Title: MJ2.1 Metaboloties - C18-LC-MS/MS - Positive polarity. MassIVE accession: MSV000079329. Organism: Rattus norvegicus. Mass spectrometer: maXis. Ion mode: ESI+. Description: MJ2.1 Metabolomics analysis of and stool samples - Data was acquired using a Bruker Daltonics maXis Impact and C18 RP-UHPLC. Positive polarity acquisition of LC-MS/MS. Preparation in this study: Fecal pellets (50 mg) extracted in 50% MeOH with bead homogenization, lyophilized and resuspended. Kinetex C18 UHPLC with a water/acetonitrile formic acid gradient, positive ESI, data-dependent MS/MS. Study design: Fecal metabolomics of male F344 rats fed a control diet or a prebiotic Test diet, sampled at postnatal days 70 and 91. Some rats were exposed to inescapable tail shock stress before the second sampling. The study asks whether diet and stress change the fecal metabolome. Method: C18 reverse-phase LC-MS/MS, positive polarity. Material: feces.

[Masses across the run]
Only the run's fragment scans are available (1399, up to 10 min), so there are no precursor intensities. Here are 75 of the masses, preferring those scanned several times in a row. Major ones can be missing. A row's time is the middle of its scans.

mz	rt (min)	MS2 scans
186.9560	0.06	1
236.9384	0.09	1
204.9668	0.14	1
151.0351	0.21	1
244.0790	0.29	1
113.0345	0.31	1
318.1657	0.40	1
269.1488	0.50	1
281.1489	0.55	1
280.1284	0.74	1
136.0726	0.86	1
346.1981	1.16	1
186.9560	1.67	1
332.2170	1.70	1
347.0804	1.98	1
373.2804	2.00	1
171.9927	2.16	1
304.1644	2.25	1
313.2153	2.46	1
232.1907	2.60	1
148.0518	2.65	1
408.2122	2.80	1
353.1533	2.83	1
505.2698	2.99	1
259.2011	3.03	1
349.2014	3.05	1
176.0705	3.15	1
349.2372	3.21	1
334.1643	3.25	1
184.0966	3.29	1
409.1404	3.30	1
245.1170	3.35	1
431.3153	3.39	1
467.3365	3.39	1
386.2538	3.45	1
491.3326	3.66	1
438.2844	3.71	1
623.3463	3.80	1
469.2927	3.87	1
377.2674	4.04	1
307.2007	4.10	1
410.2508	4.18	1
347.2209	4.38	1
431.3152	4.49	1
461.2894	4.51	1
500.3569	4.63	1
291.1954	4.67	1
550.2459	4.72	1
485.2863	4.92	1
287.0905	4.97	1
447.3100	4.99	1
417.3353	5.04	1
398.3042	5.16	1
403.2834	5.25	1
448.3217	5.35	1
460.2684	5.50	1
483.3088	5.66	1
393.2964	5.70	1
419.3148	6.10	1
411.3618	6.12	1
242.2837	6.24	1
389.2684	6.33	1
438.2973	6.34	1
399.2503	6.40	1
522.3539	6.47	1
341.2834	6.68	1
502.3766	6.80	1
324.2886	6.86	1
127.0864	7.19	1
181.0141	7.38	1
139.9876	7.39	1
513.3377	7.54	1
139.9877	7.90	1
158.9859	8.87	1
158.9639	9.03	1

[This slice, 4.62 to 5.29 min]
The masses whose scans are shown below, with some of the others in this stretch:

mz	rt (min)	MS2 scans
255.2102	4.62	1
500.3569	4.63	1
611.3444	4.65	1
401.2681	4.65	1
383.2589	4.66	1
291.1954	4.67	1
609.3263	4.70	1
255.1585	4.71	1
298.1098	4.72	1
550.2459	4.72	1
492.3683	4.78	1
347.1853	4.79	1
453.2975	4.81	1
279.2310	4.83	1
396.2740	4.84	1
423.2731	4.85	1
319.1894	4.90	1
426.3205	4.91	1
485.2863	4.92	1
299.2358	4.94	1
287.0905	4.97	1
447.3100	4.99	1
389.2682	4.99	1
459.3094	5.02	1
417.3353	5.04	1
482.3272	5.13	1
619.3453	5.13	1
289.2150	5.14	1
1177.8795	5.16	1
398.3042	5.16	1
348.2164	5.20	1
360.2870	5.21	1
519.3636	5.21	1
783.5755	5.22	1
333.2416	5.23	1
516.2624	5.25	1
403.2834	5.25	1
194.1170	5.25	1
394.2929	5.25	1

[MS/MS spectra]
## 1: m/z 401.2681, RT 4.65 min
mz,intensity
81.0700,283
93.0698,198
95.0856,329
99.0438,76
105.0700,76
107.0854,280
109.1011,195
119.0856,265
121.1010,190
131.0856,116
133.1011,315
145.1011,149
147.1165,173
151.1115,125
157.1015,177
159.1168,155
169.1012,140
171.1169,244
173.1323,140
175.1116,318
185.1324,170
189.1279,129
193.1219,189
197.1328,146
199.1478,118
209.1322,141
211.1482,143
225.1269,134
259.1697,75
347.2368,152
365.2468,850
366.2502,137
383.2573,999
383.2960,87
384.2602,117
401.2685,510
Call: Level 3: related to the [M+H-H2O]+ ion of 9-acetyl-17-hydroxy-10,14-dimethyl-20-oxahexacyclo[11.9.0.0<2,10>.0<4,9>.0<14, 19>.0<19,21>]docosane, CC(=O)C12CCCCC1CC1C3CC4OC45CC(O)CCC5(C)C3CCC12C, with +O2 (+31.9898 Da). Ion formula C25H37O4+. The scaffold is a hypothesis.
Peak formulas, by exact mass:
81.0700: C6H9+
93.0698: C7H9+
95.0856: C7H11+
99.0438: C5H7O2+
105.0700: C8H9+
107.0854: C8H11+
109.1011: C8H13+
119.0856: C9H11+
121.1010: C9H13+
131.0856: C10H11+
133.1011: C10H13+
145.1011: C11H13+
147.1165: C11H15+
151.1115: C10H15O+
157.1015: C12H13+
159.1168: C12H15+
169.1012: C13H13+
171.1169: C13H15+
173.1323: C13H17+
185.1324: C14H17+
189.1279: C13H17O+
193.1219: C12H17O2+
197.1328: C15H17+
199.1478: C15H19+
211.1482: C16H19+
259.1697: C17H23O2+
365.2468: C25H33O2+ (loss of 2 H2O)
383.2573: C25H35O3+ (loss of H2O)
401.2685: precursor

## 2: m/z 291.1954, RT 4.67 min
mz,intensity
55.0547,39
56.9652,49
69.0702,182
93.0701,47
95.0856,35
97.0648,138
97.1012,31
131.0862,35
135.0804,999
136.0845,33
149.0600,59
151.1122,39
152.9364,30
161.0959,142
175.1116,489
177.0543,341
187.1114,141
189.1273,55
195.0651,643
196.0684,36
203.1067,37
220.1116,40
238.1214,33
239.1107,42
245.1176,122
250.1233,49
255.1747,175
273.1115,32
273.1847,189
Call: Composition C18H27O3+; not identified further. Confidence 0.98.
Peak formulas, by exact mass:
69.0702: C5H9+
93.0701: C7H9+
97.0648: C6H9O+
135.0804: C9H11O+
149.0600: C9H9O2+
161.0959: C11H13O+
175.1116: C12H15O+
177.0543: C10H9O3+
187.1114: C13H15O+
189.1273: C13H17O+
255.1747: C18H23O+ (loss of 2 H2O)
273.1847: C18H25O2+ (loss of H2O)

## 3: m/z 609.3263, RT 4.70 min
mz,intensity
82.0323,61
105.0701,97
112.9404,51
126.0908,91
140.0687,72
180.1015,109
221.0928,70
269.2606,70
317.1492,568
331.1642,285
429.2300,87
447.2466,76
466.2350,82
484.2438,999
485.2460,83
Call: C33H45N4O7+; most likely C33H44N4O7 as [M+H]+. No structure assigned. Confidence 0.94.
Peak formulas, by exact mass:
105.0701: C8H9+
126.0908: C7H12NO+
180.1015: C10H14NO2+
221.0928: C11H13N2O3+
317.1492: C17H21N2O4+
331.1642: C18H23N2O4+
447.2466: C24H35N2O6+
484.2438: C26H34N3O6+

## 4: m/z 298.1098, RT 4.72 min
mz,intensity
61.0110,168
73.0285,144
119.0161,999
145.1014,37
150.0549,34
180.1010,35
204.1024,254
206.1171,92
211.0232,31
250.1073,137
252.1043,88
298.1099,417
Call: Best formula C14H19NO4S as [M+H]+; not identified further.
Peak formulas, by exact mass:
61.0110: C2H5S+
73.0285: C3H5O2+
119.0161: C4H7O2S+
204.1024: C12H14NO2+ (loss of C2H6O2S)
206.1171: C12H16NO2+ (loss of C2H4O2S)
250.1073: C13H16NO4+ (loss of CH4S)
252.1043: C13H18NO2S+ (loss of CH2O2)
298.1099: precursor

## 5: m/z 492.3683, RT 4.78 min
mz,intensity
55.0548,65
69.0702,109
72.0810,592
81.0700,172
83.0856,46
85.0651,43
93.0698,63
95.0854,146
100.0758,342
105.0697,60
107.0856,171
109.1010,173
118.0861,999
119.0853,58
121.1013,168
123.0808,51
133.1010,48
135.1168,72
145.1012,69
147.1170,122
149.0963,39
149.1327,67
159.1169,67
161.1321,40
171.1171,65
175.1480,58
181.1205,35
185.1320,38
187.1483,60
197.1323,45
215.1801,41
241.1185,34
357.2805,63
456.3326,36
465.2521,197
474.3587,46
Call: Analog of Ile-CDCA (CCC(C)C(NC(=O)CCC(C)C1CCC2C3C(O)CC4CC(O)CCC4(C)C3CCC12C)C(=O)O); mass difference -14.0157, -CH2. Ion C29H50NO5+, neutral C29H49NO5. Treat the relationship as a lead only.
Peak formulas, by exact mass:
55.0548: C4H7+
69.0702: C5H9+
72.0810: C4H10N+
81.0700: C6H9+
83.0856: C6H11+
85.0651: C5H9O+
93.0698: C7H9+
95.0854: C7H11+
105.0697: C8H9+
107.0856: C8H11+
109.1010: C8H13+
118.0861: C5H12NO2+
119.0853: C9H11+
121.1013: C9H13+
133.1010: C10H13+
135.1168: C10H15+
145.1012: C11H13+
147.1170: C11H15+
149.0963: C10H13O+
149.1327: C11H17+
159.1169: C12H15+
161.1321: C12H17+
171.1171: C13H15+
175.1480: C13H19+
185.1320: C14H17+
187.1483: C14H19+
197.1323: C15H17+
215.1801: C16H23+

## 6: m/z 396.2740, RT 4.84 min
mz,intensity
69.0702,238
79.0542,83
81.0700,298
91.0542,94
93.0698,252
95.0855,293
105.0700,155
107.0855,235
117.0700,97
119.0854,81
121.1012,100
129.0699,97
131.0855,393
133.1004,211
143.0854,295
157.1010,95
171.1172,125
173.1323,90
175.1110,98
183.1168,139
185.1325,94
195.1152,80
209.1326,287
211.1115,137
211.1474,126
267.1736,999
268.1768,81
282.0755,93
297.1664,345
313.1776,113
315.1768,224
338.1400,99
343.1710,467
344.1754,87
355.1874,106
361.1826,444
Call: C22H38NO5+; most likely C22H34O5 as [M+NH4]+. No structure assigned. Confidence 0.91.
Peak formulas, by exact mass:
69.0702: C5H9+
79.0542: C6H7+
81.0700: C6H9+
91.0542: C7H7+
93.0698: C7H9+
95.0855: C7H11+
105.0700: C8H9+
107.0855: C8H11+
117.0700: C9H9+
119.0854: C9H11+
121.1012: C9H13+
129.0699: C10H9+
131.0855: C10H11+
133.1004: C10H13+
143.0854: C11H11+
157.1010: C12H13+
171.1172: C13H15+
173.1323: C13H17+
175.1110: C12H15O+
183.1168: C14H15+
185.1325: C14H17+
209.1326: C16H17+
211.1115: C15H15O+
211.1474: C16H19+
267.1736: C19H23O+

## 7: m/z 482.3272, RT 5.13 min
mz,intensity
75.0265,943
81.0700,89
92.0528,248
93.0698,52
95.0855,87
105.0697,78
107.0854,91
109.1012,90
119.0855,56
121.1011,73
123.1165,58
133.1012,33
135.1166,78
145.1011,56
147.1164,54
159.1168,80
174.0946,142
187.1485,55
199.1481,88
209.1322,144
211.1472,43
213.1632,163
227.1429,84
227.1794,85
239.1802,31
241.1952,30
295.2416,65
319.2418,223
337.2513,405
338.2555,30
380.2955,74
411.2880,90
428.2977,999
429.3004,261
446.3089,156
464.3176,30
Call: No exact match. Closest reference: Met-CA, CSCCC(NC(=O)CCC(C)C1CCC2C3C(O)CC4CC(O)CCC4(C)C3CC(O)C12C)C(=O)O ([M+H]+ 540.3353), shifted by -58.0055 (-C2H2O2). Likely C27H47NO4S, observed as [M+H]+. Treat the relationship as a lead only.
Peak formulas, by exact mass:
75.0265: C3H7S+
92.0528: C3H10NS+
95.0855: C7H11+
105.0697: C8H9+
107.0854: C8H11+
119.0855: C9H11+
121.1011: C9H13+
133.1012: C10H13+
135.1166: C10H15+
145.1011: C11H13+
147.1164: C11H15+
159.1168: C12H15+
174.0946: C8H16NOS+
199.1481: C15H19+
209.1322: C16H17+
211.1472: C16H19+
213.1632: C16H21+
227.1429: C16H19O+
227.1794: C17H23+
239.1802: C18H23+
241.1952: C18H25+
319.2418: C24H31+
337.2513: C24H33O+
380.2955: C26H38NO+
428.2977: C27H42NOS+ (loss of 3 H2O)
446.3089: C27H44NO2S+ (loss of 2 H2O)

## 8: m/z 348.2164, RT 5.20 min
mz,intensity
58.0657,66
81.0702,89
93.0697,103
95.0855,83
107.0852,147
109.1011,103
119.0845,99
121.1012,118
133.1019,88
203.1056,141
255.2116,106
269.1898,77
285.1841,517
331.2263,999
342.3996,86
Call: C20H30NO4+; most likely C20H26O4 as [M+NH4]+. No structure assigned. Confidence 0.95.
Chance of each structure for C20H26O4 [M+NH4]+:
CC(C(=O)O)c1ccc2c(c1)CCC1C(C)(C(=O)O)CCCC21C: 33%
15-Hydroxy-7-oxodehydroabietic acid, CC(C)(O)c1ccc2c(c1)C(=O)CC1C(C)(C(=O)O)CCCC21C: 4%
none of these: 63%
Peak formulas, by exact mass:
81.0702: C6H9+
93.0697: C7H9+
95.0855: C7H11+
107.0852: C8H11+
109.1011: C8H13+
119.0845: C9H11+
121.1012: C9H13+
133.1019: C10H13+
203.1056: C13H15O2+
255.2116: C19H27+ (loss of CH3NO4)
269.1898: C19H25O+ (loss of CH5NO3)
285.1841: C19H25O2+ (loss of CH5NO2)

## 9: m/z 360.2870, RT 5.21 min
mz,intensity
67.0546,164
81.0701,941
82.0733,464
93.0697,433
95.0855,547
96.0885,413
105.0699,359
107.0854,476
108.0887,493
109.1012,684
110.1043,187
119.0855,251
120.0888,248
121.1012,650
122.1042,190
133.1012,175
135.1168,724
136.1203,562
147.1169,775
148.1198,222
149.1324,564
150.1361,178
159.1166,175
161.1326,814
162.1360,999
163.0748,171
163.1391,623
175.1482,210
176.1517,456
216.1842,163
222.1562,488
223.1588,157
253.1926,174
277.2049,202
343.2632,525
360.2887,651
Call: Best ion formula, uncertain: C23H38NO2+. A better scan would help confirm this. Confidence 0.57.
Peak formulas, by exact mass:
67.0546: C5H7+
81.0701: C6H9+
93.0697: C7H9+
95.0855: C7H11+
105.0699: C8H9+
107.0854: C8H11+
109.1012: C8H13+
119.0855: C9H11+
121.1012: C9H13+
133.1012: C10H13+
135.1168: C10H15+
147.1169: C11H15+
149.1324: C11H17+
159.1166: C12H15+
161.1326: C12H17+
163.0748: C10H11O2+
175.1482: C13H19+
277.2049: C17H27NO2+•
343.2632: C23H35O2+ (loss of NH3)
360.2887: precursor

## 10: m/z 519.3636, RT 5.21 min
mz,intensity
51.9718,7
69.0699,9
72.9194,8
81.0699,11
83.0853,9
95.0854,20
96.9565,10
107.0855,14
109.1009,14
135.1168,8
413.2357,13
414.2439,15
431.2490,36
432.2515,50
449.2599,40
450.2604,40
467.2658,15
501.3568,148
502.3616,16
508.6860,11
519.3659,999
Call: C29H52NaO6+; most likely C29H52O6 as [M+Na]+. No structure assigned.

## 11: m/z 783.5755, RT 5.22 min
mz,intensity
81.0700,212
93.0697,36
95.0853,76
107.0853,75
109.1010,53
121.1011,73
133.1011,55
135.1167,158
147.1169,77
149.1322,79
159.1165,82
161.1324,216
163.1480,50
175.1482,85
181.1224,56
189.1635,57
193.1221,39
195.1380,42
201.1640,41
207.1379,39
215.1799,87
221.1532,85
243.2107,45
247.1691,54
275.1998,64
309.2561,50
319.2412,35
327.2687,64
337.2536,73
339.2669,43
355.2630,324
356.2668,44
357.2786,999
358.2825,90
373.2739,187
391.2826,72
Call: Best ion formula, uncertain: C48H79O8+. Confidence 0.58.
Chance of each structure for C48H78O8 [M+H]+:
CC(CCC(=O)O)C1CCC2C3C(O)CC4CC(OC(=O)CCC(C)C5CCC6C7C(O)CC8CC(O)CCC8(C)C7CC(O)C56C)CCC4(C)C3CCC12C: 8%
CC(CCC(=O)OC1CCC2(C)C(C1)CC(O)C1C2CC(O)C2(C)C(C(C)CCC(=O)O)CCC12)C1CCC2C3CCC4CC(O)CCC4(C)C3CC(O)C12C: 3%
none of these: 89%
Peak formulas, by exact mass:
81.0700: C6H9+
95.0853: C7H11+
107.0853: C8H11+
109.1010: C8H13+
121.1011: C9H13+
133.1011: C10H13+
135.1167: C10H15+
147.1169: C11H15+
149.1322: C11H17+
159.1165: C12H15+
161.1324: C12H17+
163.1480: C12H19+
175.1482: C13H19+
181.1224: C11H17O2+
189.1635: C14H21+
195.1380: C12H19O2+
201.1640: C15H21+
215.1799: C16H23+
221.1532: C14H21O2+
243.2107: C18H27+
247.1691: C16H23O2+
275.1998: C18H27O2+
309.2561: C23H33+
327.2687: C23H35O+
337.2536: C24H33O+
339.2669: C24H35O+
355.2630: C24H35O2+
357.2786: C24H37O2+
373.2739: C24H37O3+
391.2826: C24H39O4+

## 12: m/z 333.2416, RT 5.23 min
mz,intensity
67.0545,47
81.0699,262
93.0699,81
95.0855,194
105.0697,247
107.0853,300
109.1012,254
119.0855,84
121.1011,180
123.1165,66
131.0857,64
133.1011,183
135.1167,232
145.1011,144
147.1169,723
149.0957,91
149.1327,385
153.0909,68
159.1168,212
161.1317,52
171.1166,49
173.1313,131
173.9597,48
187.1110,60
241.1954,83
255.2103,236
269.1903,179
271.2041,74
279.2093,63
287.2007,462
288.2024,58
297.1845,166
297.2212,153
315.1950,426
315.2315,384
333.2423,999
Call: C21H33O3+; most likely C21H32O3 as [M+H]+. No structure assigned. Confidence 0.71.
Chance of each structure for C21H32O3 [M+H]+:
5beta-dihydrodeoxycorticosterone, CC12CCC(=O)CC1CCC1C2CCC2(C)C(C(=O)CO)CCC12: 22%
Alfaxalone, CC(=O)C1CCC2C3CCC4CC(O)CCC4(C)C3C(=O)CC12C: 20%
CC(=O)C12OC1CC1C3CCC4CC(O)CCC4(C)C3CCC12C: 5%
none of these: 53%
Peak formulas, by exact mass:
67.0545: C5H7+
81.0699: C6H9+
93.0699: C7H9+
95.0855: C7H11+
105.0697: C8H9+
107.0853: C8H11+
109.1012: C8H13+
119.0855: C9H11+
121.1011: C9H13+
123.1165: C9H15+
131.0857: C10H11+
133.1011: C10H13+
135.1167: C10H15+
145.1011: C11H13+
147.1169: C11H15+
149.0957: C10H13O+
149.1327: C11H17+
153.0909: C9H13O2+
159.1168: C12H15+
161.1317: C12H17+
171.1166: C13H15+
187.1110: C13H15O+
241.1954: C18H25+ (loss of C3H8O3)
255.2103: C19H27+ (loss of C2H6O3)
269.1903: C19H25O+
279.2093: C21H27+ (loss of 3 H2O)
287.2007: C19H27O2+ (loss of C2H6O)
297.2212: C21H29O+ (loss of 2 H2O)
315.2315: C21H31O2+ (loss of H2O)
333.2423: precursor

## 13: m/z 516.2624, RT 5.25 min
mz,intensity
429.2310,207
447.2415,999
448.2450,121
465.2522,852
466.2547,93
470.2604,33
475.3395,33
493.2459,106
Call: Candidate ion formulas, none certain: C25H42NO8S+ 0.79. If C25H42NO8S+: assigned product ions: 447.2415 C22H39O7S+, 429.2310 C22H37O6S+.

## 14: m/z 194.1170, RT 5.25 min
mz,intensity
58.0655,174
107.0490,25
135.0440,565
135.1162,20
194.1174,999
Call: [M]+ of C11H16NO2; best candidate, uncertain: (4-carboxyphenyl)methyl-trimethylazanium, C[N+](C)(C)Cc1ccc(C(=O)O)cc1. Confidence 0.58.
Chance of each structure for C11H16NO2 [M]+:
(4-carboxyphenyl)methyl-trimethylazanium, C[N+](C)(C)Cc1ccc(C(=O)O)cc1: 58%
(3-carboxyphenyl)methyl-trimethylazanium, C[N+](C)(C)Cc1cccc(C(=O)O)c1: 6%
none of these: 36%
Peak formulas, by exact mass:
58.0655: C3H8N+
107.0490: C7H7O+ (loss of C4H9NO)
135.0440: C8H7O2+ (loss of C3H9N)
194.1174: precursor

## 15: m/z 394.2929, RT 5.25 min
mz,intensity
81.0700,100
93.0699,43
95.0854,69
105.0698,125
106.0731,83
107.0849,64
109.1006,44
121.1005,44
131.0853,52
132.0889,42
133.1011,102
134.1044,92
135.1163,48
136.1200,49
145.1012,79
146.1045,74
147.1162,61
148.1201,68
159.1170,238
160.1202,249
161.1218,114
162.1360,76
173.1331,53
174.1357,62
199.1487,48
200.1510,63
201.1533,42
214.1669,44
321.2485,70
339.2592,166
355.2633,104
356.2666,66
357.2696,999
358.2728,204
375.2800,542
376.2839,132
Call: Fragments with one fitting formula: 173.1331 C13H17+, 159.1170 C12H15+, 147.1162 C11H15+, 145.1012 C11H13+, 133.1011 C10H13+, 131.0853 C10H11+, 107.0849 C8H11+, 105.0698 C8H9+, 95.0854 C7H11+, 81.0700 C6H9+.

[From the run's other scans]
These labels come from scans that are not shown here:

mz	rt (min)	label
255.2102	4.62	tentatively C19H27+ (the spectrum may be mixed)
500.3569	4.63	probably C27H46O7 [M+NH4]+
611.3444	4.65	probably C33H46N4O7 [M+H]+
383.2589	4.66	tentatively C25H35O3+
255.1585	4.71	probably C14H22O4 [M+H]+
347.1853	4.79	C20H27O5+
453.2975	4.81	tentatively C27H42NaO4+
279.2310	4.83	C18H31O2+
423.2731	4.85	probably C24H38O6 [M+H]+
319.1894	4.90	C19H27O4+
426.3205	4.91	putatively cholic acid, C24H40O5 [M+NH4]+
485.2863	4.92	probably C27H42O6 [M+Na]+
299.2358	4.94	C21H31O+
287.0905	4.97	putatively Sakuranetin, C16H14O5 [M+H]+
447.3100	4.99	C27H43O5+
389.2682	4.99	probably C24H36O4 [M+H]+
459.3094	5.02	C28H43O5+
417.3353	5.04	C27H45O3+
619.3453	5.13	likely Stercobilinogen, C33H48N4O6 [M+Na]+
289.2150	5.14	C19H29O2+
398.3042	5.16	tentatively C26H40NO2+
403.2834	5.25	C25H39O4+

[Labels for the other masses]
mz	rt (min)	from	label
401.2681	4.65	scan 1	C25H37O4+
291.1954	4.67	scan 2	C18H27O3+
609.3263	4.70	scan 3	probably C33H44N4O7 [M+H]+
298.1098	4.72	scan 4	probably C14H19NO4S [M+H]+
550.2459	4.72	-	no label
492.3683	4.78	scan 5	C29H50NO5+
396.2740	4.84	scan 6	probably C22H34O5 [M+NH4]+
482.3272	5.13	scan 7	probably C27H47NO4S [M+H]+
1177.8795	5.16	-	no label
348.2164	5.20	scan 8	probably C20H26O4 [M+NH4]+
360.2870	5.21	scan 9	tentatively C23H38NO2+
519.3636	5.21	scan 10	probably C29H52O6 [M+Na]+
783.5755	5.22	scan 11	tentatively C48H79O8+
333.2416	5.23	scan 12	probably C21H32O3 [M+H]+
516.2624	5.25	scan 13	no label
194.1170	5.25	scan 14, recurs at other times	tentatively (4-carboxyphenyl)methyl-trimethylazanium, C11H16NO2 [M]+, usually a lab contaminant (perhaps background, or a peak's tail)
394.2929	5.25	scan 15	no label